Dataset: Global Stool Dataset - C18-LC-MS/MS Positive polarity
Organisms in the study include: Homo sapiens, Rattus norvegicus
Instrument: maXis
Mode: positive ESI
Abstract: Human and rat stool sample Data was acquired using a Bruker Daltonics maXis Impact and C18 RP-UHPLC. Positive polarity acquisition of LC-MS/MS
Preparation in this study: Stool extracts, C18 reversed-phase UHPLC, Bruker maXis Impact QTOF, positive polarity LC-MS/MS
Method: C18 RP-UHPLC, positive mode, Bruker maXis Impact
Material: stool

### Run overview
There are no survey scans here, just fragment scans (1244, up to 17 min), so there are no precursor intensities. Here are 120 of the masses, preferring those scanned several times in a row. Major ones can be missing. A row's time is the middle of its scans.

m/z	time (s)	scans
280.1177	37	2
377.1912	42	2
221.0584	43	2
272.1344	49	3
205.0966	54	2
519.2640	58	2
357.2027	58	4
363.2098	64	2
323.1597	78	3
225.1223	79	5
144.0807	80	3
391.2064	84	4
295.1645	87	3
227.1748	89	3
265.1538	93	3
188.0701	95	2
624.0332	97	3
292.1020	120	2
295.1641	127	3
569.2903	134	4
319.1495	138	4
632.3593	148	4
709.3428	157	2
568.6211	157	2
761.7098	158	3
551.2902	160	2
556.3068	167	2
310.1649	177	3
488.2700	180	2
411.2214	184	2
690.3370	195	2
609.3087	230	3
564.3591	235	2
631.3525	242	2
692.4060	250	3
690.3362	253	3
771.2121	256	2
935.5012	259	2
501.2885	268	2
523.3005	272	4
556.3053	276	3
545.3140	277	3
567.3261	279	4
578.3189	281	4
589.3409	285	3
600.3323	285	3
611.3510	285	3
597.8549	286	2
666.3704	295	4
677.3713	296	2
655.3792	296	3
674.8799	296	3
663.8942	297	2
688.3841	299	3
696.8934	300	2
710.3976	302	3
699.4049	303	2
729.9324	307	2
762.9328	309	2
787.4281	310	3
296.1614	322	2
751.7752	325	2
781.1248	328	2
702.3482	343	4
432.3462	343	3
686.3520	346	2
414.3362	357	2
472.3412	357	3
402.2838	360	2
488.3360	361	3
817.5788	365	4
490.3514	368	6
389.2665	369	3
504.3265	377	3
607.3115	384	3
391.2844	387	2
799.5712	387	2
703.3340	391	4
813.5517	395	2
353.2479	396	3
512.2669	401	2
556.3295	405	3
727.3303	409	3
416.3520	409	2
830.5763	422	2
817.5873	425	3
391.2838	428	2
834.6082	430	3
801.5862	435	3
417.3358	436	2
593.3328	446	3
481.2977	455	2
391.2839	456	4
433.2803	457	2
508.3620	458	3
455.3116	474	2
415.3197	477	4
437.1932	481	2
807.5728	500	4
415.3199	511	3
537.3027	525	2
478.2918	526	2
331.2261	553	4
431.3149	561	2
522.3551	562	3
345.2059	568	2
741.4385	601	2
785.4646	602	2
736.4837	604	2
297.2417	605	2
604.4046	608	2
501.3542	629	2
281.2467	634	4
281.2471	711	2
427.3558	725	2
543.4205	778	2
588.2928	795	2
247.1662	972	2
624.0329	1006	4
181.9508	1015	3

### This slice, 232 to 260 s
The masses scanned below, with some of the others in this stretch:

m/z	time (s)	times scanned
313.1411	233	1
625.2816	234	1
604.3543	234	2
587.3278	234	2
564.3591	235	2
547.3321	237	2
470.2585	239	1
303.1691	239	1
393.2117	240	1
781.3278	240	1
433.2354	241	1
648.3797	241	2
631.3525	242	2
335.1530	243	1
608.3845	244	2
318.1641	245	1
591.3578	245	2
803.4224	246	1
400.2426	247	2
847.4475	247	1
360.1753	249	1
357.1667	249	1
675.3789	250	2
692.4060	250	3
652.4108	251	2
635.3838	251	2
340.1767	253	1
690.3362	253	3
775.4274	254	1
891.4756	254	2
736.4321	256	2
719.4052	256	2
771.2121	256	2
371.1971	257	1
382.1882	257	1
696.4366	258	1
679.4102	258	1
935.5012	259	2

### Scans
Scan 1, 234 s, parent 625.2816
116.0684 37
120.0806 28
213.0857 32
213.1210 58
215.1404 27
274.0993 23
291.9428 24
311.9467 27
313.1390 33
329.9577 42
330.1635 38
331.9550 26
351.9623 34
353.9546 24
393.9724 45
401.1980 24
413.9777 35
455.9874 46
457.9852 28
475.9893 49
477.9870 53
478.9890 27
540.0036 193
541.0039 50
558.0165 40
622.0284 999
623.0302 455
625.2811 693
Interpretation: Ion formula probably C26H50KO14+. Another ion of the same compound would help confirm this. Some main peaks are unassigned, so the spectrum may be mixed.

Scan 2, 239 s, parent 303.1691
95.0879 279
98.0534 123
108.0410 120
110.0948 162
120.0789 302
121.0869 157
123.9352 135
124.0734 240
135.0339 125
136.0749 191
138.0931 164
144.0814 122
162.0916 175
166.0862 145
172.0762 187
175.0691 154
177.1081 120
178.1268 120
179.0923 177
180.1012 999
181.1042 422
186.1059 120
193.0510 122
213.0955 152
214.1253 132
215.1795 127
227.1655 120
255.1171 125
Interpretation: Ion formula probably C17H23N2O3+. A better scan would help confirm this. Some main peaks are unassigned, so the spectrum may be mixed.

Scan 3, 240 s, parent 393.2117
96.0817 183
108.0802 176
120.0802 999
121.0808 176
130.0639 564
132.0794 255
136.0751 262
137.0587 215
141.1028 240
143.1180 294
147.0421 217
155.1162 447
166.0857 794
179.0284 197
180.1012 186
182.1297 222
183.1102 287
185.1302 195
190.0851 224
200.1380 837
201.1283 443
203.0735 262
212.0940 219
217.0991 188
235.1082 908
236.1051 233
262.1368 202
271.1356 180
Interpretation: Ion formula probably C19H29N4O5+. Confidence 0.56.
Chance of each structure for C19H28N4O5 [M+H]+: Leu-Asn-Phe, CC(C)CC(N)C(=O)NC(CC(N)=O)C(=O)NC(Cc1ccccc1)C(=O)O, p=0.10; Asn-Leu-Phe, CC(C)CC(NC(=O)C(N)CC(N)=O)C(=O)NC(Cc1ccccc1)C(=O)O, p=0.08; Asn-Ile-Phe, CCC(C)C(NC(=O)C(N)CC(N)=O)C(=O)NC(Cc1ccccc1)C(=O)O, p=0.05; Ile-Asn-Phe, CCC(C)C(N)C(=O)NC(CC(N)=O)C(=O)NC(Cc1ccccc1)C(=O)O, p=0.05; Phe-Asn-Leu, CC(C)CC(NC(=O)C(CC(N)=O)NC(=O)C(N)Cc1ccccc1)C(=O)O, p=0.04; none of these, p=0.68
Peak formulas, by exact mass: m/z 108.0802 C7H10N+; m/z 120.0802 C8H10N+; m/z 130.0639 C9H8N+; m/z 132.0794 C9H10N+; m/z 136.0751 C8H10NO+; m/z 137.0587 C8H9O2+; m/z 141.1028 C7H13N2O+; m/z 143.1180 C7H15N2O+; m/z 147.0421 C7H5N3O+•; m/z 155.1162 C8H15N2O+; m/z 166.0857 C9H12NO2+; m/z 180.1012 C10H14NO2+; m/z 190.0851 C11H12NO2+; m/z 200.1380 C9H18N3O2+; m/z 203.0735 C15H9N+•; m/z 212.0940 C13H12N2O+•; m/z 217.0991 C17H13+; m/z 235.1082 C12H15N2O3+; m/z 236.1051 C16H14NO+

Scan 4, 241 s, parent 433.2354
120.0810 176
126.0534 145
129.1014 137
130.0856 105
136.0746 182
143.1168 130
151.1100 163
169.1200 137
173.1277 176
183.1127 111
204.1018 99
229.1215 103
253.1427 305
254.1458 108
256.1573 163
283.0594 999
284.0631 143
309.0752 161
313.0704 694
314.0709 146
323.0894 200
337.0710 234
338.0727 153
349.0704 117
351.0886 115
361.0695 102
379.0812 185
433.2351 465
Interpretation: Ion formula probably C20H37N2O6S+. A better scan would help confirm this. Some main peaks are unassigned, so the spectrum may be mixed.

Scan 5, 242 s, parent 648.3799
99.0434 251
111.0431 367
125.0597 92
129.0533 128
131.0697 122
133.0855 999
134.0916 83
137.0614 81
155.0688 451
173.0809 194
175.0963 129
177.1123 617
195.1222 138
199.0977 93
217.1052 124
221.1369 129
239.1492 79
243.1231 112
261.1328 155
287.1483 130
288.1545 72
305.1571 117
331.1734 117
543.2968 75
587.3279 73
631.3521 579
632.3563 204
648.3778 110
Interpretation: C28H58NO15+; most likely C28H54O15 as [M+NH4]+. No structure assigned. Confidence 0.91.
Chance of each structure for C28H54O15 [M+NH4]+: OCCOCCOCCOCCOCCOCCOC1COC2C(OCCOCCOCCOCCOCCO)COC12 (in silico), p=0.08; O=C(O)CCCCC(=O)OCCOCCOCCOCCOCCOCCOCCOCCOCCOCCOCCO, p=0.05; none of these, p=0.87
Peak formulas, by exact mass: m/z 99.0434 C5H7O2+; m/z 111.0431 C6H7O2+; m/z 125.0597 C7H9O2+; m/z 129.0533 C6H9O3+; m/z 131.0697 C6H11O3+; m/z 133.0855 C6H13O3+; m/z 155.0688 C8H11O3+; m/z 173.0809 C8H13O4+; m/z 175.0963 C8H15O4+; m/z 177.1123 C8H17O4+; m/z 195.1222 C8H19O5+; m/z 217.1052 C10H17O5+; m/z 221.1369 C10H21O5+; m/z 239.1492 C10H23O6+; m/z 243.1231 C12H19O5+; m/z 261.1328 C12H21O6+; m/z 287.1483 C14H23O6+; m/z 305.1571 C14H25O7+; m/z 331.1734 C16H27O7+; m/z 543.2968 C24H47O13+; m/z 587.3279 C26H51O14+ (loss of C2H7NO); m/z 631.3521 C28H55O15+ (loss of NH3); m/z 648.3778 C28H58NO15+ (precursor)

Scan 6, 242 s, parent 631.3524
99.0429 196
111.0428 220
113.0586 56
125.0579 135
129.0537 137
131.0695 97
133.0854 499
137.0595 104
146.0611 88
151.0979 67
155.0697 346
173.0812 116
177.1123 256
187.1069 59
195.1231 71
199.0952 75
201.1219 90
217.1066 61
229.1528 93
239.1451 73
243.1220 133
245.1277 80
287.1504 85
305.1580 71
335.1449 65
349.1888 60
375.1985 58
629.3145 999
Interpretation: Comes out with scan 5, and together they fit one molecule, C28H54O15, as [M+NH4]+ there and [M+H]+ here. That would make the ion C28H55O15+.
Chance of each structure for C28H54O15 [M+H]+: O=C(CCCCC(=O)OCCOCCOCCOCCOCCOCCO)OCCOCCOCCOCCOCCO (in silico), p=0.15; none of these, p=0.85
Peak formulas, by exact mass: m/z 99.0429 C5H7O2+; m/z 111.0428 C6H7O2+; m/z 113.0586 C6H9O2+; m/z 129.0537 C6H9O3+; m/z 131.0695 C6H11O3+; m/z 133.0854 C6H13O3+; m/z 137.0595 C8H9O2+; m/z 155.0697 C8H11O3+; m/z 173.0812 C8H13O4+; m/z 177.1123 C8H17O4+; m/z 195.1231 C8H19O5+; m/z 199.0952 C10H15O4+; m/z 217.1066 C10H17O5+; m/z 243.1220 C12H19O5+; m/z 305.1580 C14H25O7+

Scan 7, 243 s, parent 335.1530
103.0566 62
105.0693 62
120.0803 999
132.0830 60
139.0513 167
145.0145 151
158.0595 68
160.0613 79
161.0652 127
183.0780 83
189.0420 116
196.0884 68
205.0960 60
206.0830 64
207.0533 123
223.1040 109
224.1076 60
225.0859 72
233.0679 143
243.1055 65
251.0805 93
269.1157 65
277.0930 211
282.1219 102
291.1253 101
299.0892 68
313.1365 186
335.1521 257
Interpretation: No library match. No confident formula. Low-mass fragments fit 120.0803 C8H10N+, 105.0693 C8H9+. Commonly read as 120.0803 (phenylalanine immonium), though other structures fit.

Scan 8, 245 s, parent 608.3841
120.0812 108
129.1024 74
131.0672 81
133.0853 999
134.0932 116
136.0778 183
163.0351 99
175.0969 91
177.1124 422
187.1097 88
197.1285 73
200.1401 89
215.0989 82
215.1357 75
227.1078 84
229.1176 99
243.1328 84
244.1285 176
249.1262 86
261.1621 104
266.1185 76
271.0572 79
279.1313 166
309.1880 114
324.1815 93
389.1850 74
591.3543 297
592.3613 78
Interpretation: [M+NH4]+ of C26H54O14, probably HO-PEG13-OH, OCCOCCOCCOCCOCCOCCOCCOCCOCCOCCOCCOCCOCCO. Confidence 0.78.
Chance of each structure for C26H54O14 [M+NH4]+: HO-PEG13-OH, OCCOCCOCCOCCOCCOCCOCCOCCOCCOCCOCCOCCOCCO, p=0.78; none of these, p=0.22
Peak formulas, by exact mass: m/z 133.0853 C6H13O3+ (piece *CCOCCOCCO); m/z 175.0969 C8H15O4+; m/z 177.1124 C8H17O4+ (piece *CCOCCOCCOCCO); m/z 187.1097 C13H15O+; m/z 249.1262 C18H17O+; m/z 261.1621 C20H21+; m/z 266.1185 C17H16NO2+; m/z 309.1880 C14H29O7+ (piece *CCOCCOCCOCCOCCOCCOCCO); m/z 324.1815 C17H26NO5+; m/z 591.3543 C26H55O14+ (loss of NH3)

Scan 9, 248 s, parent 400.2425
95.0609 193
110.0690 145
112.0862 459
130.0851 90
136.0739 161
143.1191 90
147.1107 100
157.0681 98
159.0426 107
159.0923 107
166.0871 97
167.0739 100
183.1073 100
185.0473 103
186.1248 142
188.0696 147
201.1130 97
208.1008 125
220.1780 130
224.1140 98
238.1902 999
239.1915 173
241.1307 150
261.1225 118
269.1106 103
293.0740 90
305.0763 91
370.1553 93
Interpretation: C19H34N3O6+; most likely C19H33N3O6 as [M+H]+. No structure assigned. A better scan would help confirm this. Confidence 0.87.
Chance of each structure for C19H33N3O6 [M+H]+: CCCCCCCC(=O)NCCc1cncn1C1OC(CO)C(O)C(O)C1O (in silico), p=0.15; none of these, p=0.85
Peak formulas, by exact mass: m/z 95.0609 C5H7N2+; m/z 112.0862 C5H10N3+; m/z 130.0851 C6H12NO2+; m/z 159.0426 C10H7O2+; m/z 159.0923 C10H11N2+; m/z 185.0473 C11H7NO2+•; m/z 188.0696 C11H10NO2+; m/z 238.1902 C13H24N3O+; m/z 241.1307 C12H19NO4+•; m/z 269.1106 C12H17N2O5+

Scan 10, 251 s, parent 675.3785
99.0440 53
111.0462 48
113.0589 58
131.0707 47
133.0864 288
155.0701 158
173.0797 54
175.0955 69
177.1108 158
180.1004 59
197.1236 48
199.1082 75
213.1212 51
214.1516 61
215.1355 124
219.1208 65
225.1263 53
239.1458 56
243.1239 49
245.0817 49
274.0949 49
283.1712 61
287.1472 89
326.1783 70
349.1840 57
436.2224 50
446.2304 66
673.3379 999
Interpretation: Ion formula probably C30H59O16+.

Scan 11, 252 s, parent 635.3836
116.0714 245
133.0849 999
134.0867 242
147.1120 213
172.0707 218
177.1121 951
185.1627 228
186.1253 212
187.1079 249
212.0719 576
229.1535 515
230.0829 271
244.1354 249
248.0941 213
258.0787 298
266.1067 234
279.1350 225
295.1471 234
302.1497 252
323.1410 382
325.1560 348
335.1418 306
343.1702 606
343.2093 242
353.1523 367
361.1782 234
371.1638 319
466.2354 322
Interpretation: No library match. No confident formula. Low-mass fragments fit 147.1120 C6H15N2O2+, 116.0714 C5H10NO2+.

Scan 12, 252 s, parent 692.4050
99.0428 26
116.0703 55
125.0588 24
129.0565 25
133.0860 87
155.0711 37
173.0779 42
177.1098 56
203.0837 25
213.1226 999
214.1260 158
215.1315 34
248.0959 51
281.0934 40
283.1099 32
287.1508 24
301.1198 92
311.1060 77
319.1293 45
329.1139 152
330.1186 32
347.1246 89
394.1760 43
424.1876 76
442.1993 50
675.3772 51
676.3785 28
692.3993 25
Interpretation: Ion formula probably C30H62NO16+. Another ion of the same compound would help confirm this. Some main peaks are unassigned, so the spectrum may be mixed.

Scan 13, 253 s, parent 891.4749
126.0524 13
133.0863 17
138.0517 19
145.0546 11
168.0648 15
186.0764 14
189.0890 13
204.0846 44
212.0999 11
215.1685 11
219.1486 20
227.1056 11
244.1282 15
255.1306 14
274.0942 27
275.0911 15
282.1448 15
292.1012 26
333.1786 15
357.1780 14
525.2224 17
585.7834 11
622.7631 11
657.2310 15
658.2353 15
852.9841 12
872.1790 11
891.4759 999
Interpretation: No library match. No confident formula. Low-mass fragments fit 133.0863 C6H13O3+. Commonly read as 133.0863 (polyethylene glycol unit), though other structures fit.

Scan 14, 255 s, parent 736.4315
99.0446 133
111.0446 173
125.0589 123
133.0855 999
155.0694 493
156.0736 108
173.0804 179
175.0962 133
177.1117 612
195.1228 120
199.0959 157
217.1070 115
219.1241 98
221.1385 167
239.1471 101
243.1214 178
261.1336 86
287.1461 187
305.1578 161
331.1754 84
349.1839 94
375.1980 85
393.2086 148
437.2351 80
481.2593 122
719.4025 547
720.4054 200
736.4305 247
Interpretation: Ion formula probably C32H66NO17+. Confidence 0.56.
Peak formulas, by exact mass: m/z 99.0446 C5H7O2+; m/z 111.0446 C6H7O2+; m/z 125.0589 C7H9O2+; m/z 133.0855 C6H13O3+; m/z 155.0694 C8H11O3+; m/z 173.0804 C8H13O4+; m/z 175.0962 C8H15O4+; m/z 177.1117 C8H17O4+; m/z 195.1228 C8H19O5+; m/z 199.0959 C10H15O4+; m/z 217.1070 C10H17O5+; m/z 221.1385 C10H21O5+; m/z 239.1471 C10H23O6+; m/z 243.1214 C12H19O5+; m/z 261.1336 C12H21O6+; m/z 287.1461 C14H23O6+; m/z 305.1578 C14H25O7+; m/z 331.1754 C16H27O7+; m/z 349.1839 C16H29O8+; m/z 375.1980 C18H31O8+; m/z 393.2086 C18H33O9+; m/z 719.4025 C32H63O17+ (loss of NH3); m/z 736.4305 C32H66NO17+ (precursor)

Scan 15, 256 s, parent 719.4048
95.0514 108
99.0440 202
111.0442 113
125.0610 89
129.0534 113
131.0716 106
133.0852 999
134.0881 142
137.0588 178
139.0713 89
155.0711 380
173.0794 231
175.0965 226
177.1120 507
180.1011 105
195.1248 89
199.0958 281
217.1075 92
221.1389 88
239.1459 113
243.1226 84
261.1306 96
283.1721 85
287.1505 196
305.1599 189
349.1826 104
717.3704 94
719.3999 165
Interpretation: Ion formula probably C32H63O17+. Another ion of the same compound would help confirm this. Confidence 0.64.
Peak formulas, by exact mass: m/z 99.0440 C5H7O2+; m/z 111.0442 C6H7O2+; m/z 129.0534 C6H9O3+; m/z 133.0852 C6H13O3+; m/z 137.0588 C8H9O2+; m/z 173.0794 C8H13O4+; m/z 175.0965 C8H15O4+; m/z 177.1120 C8H17O4+; m/z 199.0958 C10H15O4+; m/z 217.1075 C10H17O5+; m/z 221.1389 C10H21O5+; m/z 243.1226 C12H19O5+; m/z 261.1306 C12H21O6+; m/z 283.1721 C12H27O7+; m/z 305.1599 C14H25O7+; m/z 349.1826 C16H29O8+; m/z 719.3999 C32H63O17+ (precursor)

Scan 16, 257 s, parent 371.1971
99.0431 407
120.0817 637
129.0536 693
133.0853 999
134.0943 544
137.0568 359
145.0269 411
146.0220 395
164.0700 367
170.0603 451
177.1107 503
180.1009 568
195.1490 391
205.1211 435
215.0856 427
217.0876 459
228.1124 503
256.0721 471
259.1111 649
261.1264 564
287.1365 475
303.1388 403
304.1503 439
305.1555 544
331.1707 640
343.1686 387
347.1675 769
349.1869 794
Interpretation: Ion formula probably C21H27N2O4+. A better scan would help confirm this. Confidence 0.74.
Peak formulas, by exact mass: m/z 99.0431 C5H7O2+; m/z 129.0536 C6H9O3+; m/z 145.0269 C9H5O2+; m/z 164.0700 C9H10NO2+; m/z 170.0603 C11H8NO+; m/z 180.1009 C10H14NO2+; m/z 195.1490 C11H19N2O+; m/z 205.1211 C13H17O2+; m/z 228.1124 C15H16O2+•; m/z 256.0721 C15H12O4+•; m/z 259.1111 C19H15O+; m/z 261.1264 C19H17O+; m/z 287.1365 C16H19N2O3+ (loss of C5H8O)

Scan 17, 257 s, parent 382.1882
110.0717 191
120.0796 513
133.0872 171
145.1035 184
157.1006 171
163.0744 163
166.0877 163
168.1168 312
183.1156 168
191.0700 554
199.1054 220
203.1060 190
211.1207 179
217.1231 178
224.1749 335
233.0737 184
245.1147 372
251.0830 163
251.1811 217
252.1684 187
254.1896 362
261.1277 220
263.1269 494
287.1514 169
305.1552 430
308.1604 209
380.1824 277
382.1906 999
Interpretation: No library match. No confident formula. Low-mass fragments fit 157.1006 C12H13+.

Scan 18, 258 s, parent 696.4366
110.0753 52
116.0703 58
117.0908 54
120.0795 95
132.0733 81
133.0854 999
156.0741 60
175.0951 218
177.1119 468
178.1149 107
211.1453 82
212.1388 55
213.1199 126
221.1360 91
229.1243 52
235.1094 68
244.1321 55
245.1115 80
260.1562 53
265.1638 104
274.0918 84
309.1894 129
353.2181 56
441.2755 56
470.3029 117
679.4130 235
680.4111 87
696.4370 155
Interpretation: [M+NH4]+ of C30H62O16; best candidate, uncertain: HO-PEG15-OH, OCCOCCOCCOCCOCCOCCOCCOCCOCCOCCOCCOCCOCCOCCOCCO. Confidence 0.55. Likely class: Organooxygen compounds.
Chance of each structure for C30H62O16 [M+NH4]+: HO-PEG15-OH, OCCOCCOCCOCCOCCOCCOCCOCCOCCOCCOCCOCCOCCOCCOCCO, p=0.55; none of these, p=0.45
Peak formulas, by exact mass: m/z 117.0908 C6H13O2+; m/z 133.0854 C6H13O3+; m/z 175.0951 C8H15O4+; m/z 177.1119 C8H17O4+; m/z 221.1360 C10H21O5+; m/z 235.1094 C17H15O+; m/z 244.1321 C15H18NO2+; m/z 265.1638 C12H25O6+; m/z 274.0918 C11H16NO7+; m/z 309.1894 C14H29O7+; m/z 679.4130 C30H63O16+ (loss of NH3); m/z 696.4370 C30H66NO16+ (precursor)

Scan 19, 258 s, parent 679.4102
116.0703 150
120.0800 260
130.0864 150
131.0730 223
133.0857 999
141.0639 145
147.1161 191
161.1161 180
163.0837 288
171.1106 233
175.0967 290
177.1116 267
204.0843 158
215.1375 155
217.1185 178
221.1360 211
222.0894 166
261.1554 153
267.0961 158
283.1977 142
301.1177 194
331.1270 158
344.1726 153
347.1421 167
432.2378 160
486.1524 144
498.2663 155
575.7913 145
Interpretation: Appears at about the same time as scan 18, and together they fit one molecule, C30H62O16, as [M+NH4]+ there and [M+H]+ here. Without that clue: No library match. No confident formula. Low-mass fragments fit 147.1161 C11H15+, 130.0864 C6H12NO2+, 120.0800 C8H10N+, 116.0703 C5H10NO2+. Commonly read as 120.0800 (phenylalanine immonium), though other structures fit.

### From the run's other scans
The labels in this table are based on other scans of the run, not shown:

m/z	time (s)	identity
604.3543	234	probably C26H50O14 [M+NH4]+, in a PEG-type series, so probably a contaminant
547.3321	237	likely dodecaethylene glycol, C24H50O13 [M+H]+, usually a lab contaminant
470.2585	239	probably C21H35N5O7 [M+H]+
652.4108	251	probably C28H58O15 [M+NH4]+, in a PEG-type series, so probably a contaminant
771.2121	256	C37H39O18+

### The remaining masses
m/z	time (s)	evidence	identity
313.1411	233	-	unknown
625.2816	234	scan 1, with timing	probably [M+K]+ of the molecule that gives 604.3543 (C26H50O14), in a PEG-type series, so probably a contaminant
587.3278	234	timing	probably [M+H]+ of the molecule that gives 604.3543 (C26H50O14), in a PEG-type series, so probably a contaminant
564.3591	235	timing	probably [M+NH4]+ of the molecule that gives 547.3321 (likely dodecaethylene glycol), usually a lab contaminant
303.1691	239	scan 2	tentatively C17H23N2O3+ (the spectrum may be mixed)
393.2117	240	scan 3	tentatively C19H29N4O5+
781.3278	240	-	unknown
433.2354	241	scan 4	tentatively C20H37N2O6S+ (the spectrum may be mixed)
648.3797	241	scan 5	probably C28H54O15 [M+NH4]+, in a PEG-type series, so probably a contaminant
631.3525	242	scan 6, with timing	probably [M+H]+ of the molecule that gives 648.3797 (C28H54O15), in a PEG-type series, so probably a contaminant
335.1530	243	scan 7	unknown
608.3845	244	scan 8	likely HO-PEG13-OH, C26H54O14 [M+NH4]+, usually a lab contaminant
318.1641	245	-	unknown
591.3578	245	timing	probably [M+H]+ of the molecule that gives 608.3845 (likely HO-PEG13-OH), usually a lab contaminant
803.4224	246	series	likely an ethoxylated polymer, one of a series 44.026 Da apart in neutral mass
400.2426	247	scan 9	probably C19H33N3O6 [M+H]+
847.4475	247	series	likely an ethoxylated polymer, one of a series 44.026 Da apart in neutral mass
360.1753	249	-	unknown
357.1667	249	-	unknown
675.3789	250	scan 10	tentatively C30H59O16+, in a PEG-type series, so probably a contaminant
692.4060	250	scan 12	tentatively C30H62NO16+ (the spectrum may be mixed), in a PEG-type series, so probably a contaminant
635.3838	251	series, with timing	probably [M+H]+ of the molecule that gives 652.4108 (C28H58O15), in a PEG-type series, so probably a contaminant
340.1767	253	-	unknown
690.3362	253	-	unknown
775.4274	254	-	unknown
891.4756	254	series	likely an ethoxylated polymer, one of a series 44.026 Da apart in neutral mass
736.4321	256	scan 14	tentatively C32H66NO17+, in a PEG-type series, so probably a contaminant
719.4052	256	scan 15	tentatively C32H63O17+, in a PEG-type series, so probably a contaminant
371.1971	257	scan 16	tentatively C21H27N2O4+
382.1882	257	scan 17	unknown
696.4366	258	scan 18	tentatively HO-PEG15-OH, C30H62O16 [M+NH4]+, usually a lab contaminant
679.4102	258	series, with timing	probably [M+H]+ of the molecule that gives 696.4366 (tentatively HO-PEG15-OH), usually a lab contaminant
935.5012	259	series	likely an ethoxylated polymer, one of a series 44.026 Da apart in neutral mass

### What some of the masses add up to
- At 234 s, 3 masses probably come from one molecule, C26H50O14, in a PEG-type series, so probably a contaminant: 604.3543 [M+NH4]+, 587.3278 [M+H]+ and 625.2816 [M+K]+.
- At 237 s, 2 masses probably come from one molecule, likely dodecaethylene glycol (C24H50O13), usually a lab contaminant: 547.3321 [M+H]+ and 564.3591 [M+NH4]+.
- At 241 s, 2 masses probably come from one molecule, C28H54O15, in a PEG-type series, so probably a contaminant: 648.3797 [M+NH4]+ and 631.3525 [M+H]+.
- At 244 s, 2 masses probably come from one molecule, likely HO-PEG13-OH (C26H54O14), usually a lab contaminant: 608.3845 [M+NH4]+ and 591.3578 [M+H]+.
- At 251 s, 2 masses probably come from one molecule, C28H58O15, in a PEG-type series, so probably a contaminant: 652.4108 [M+NH4]+ and 635.3838 [M+H]+.
- At 258 s, 2 masses probably come from one molecule, tentatively HO-PEG15-OH (C30H62O16), usually a lab contaminant: 696.4366 [M+NH4]+ and 679.4102 [M+H]+.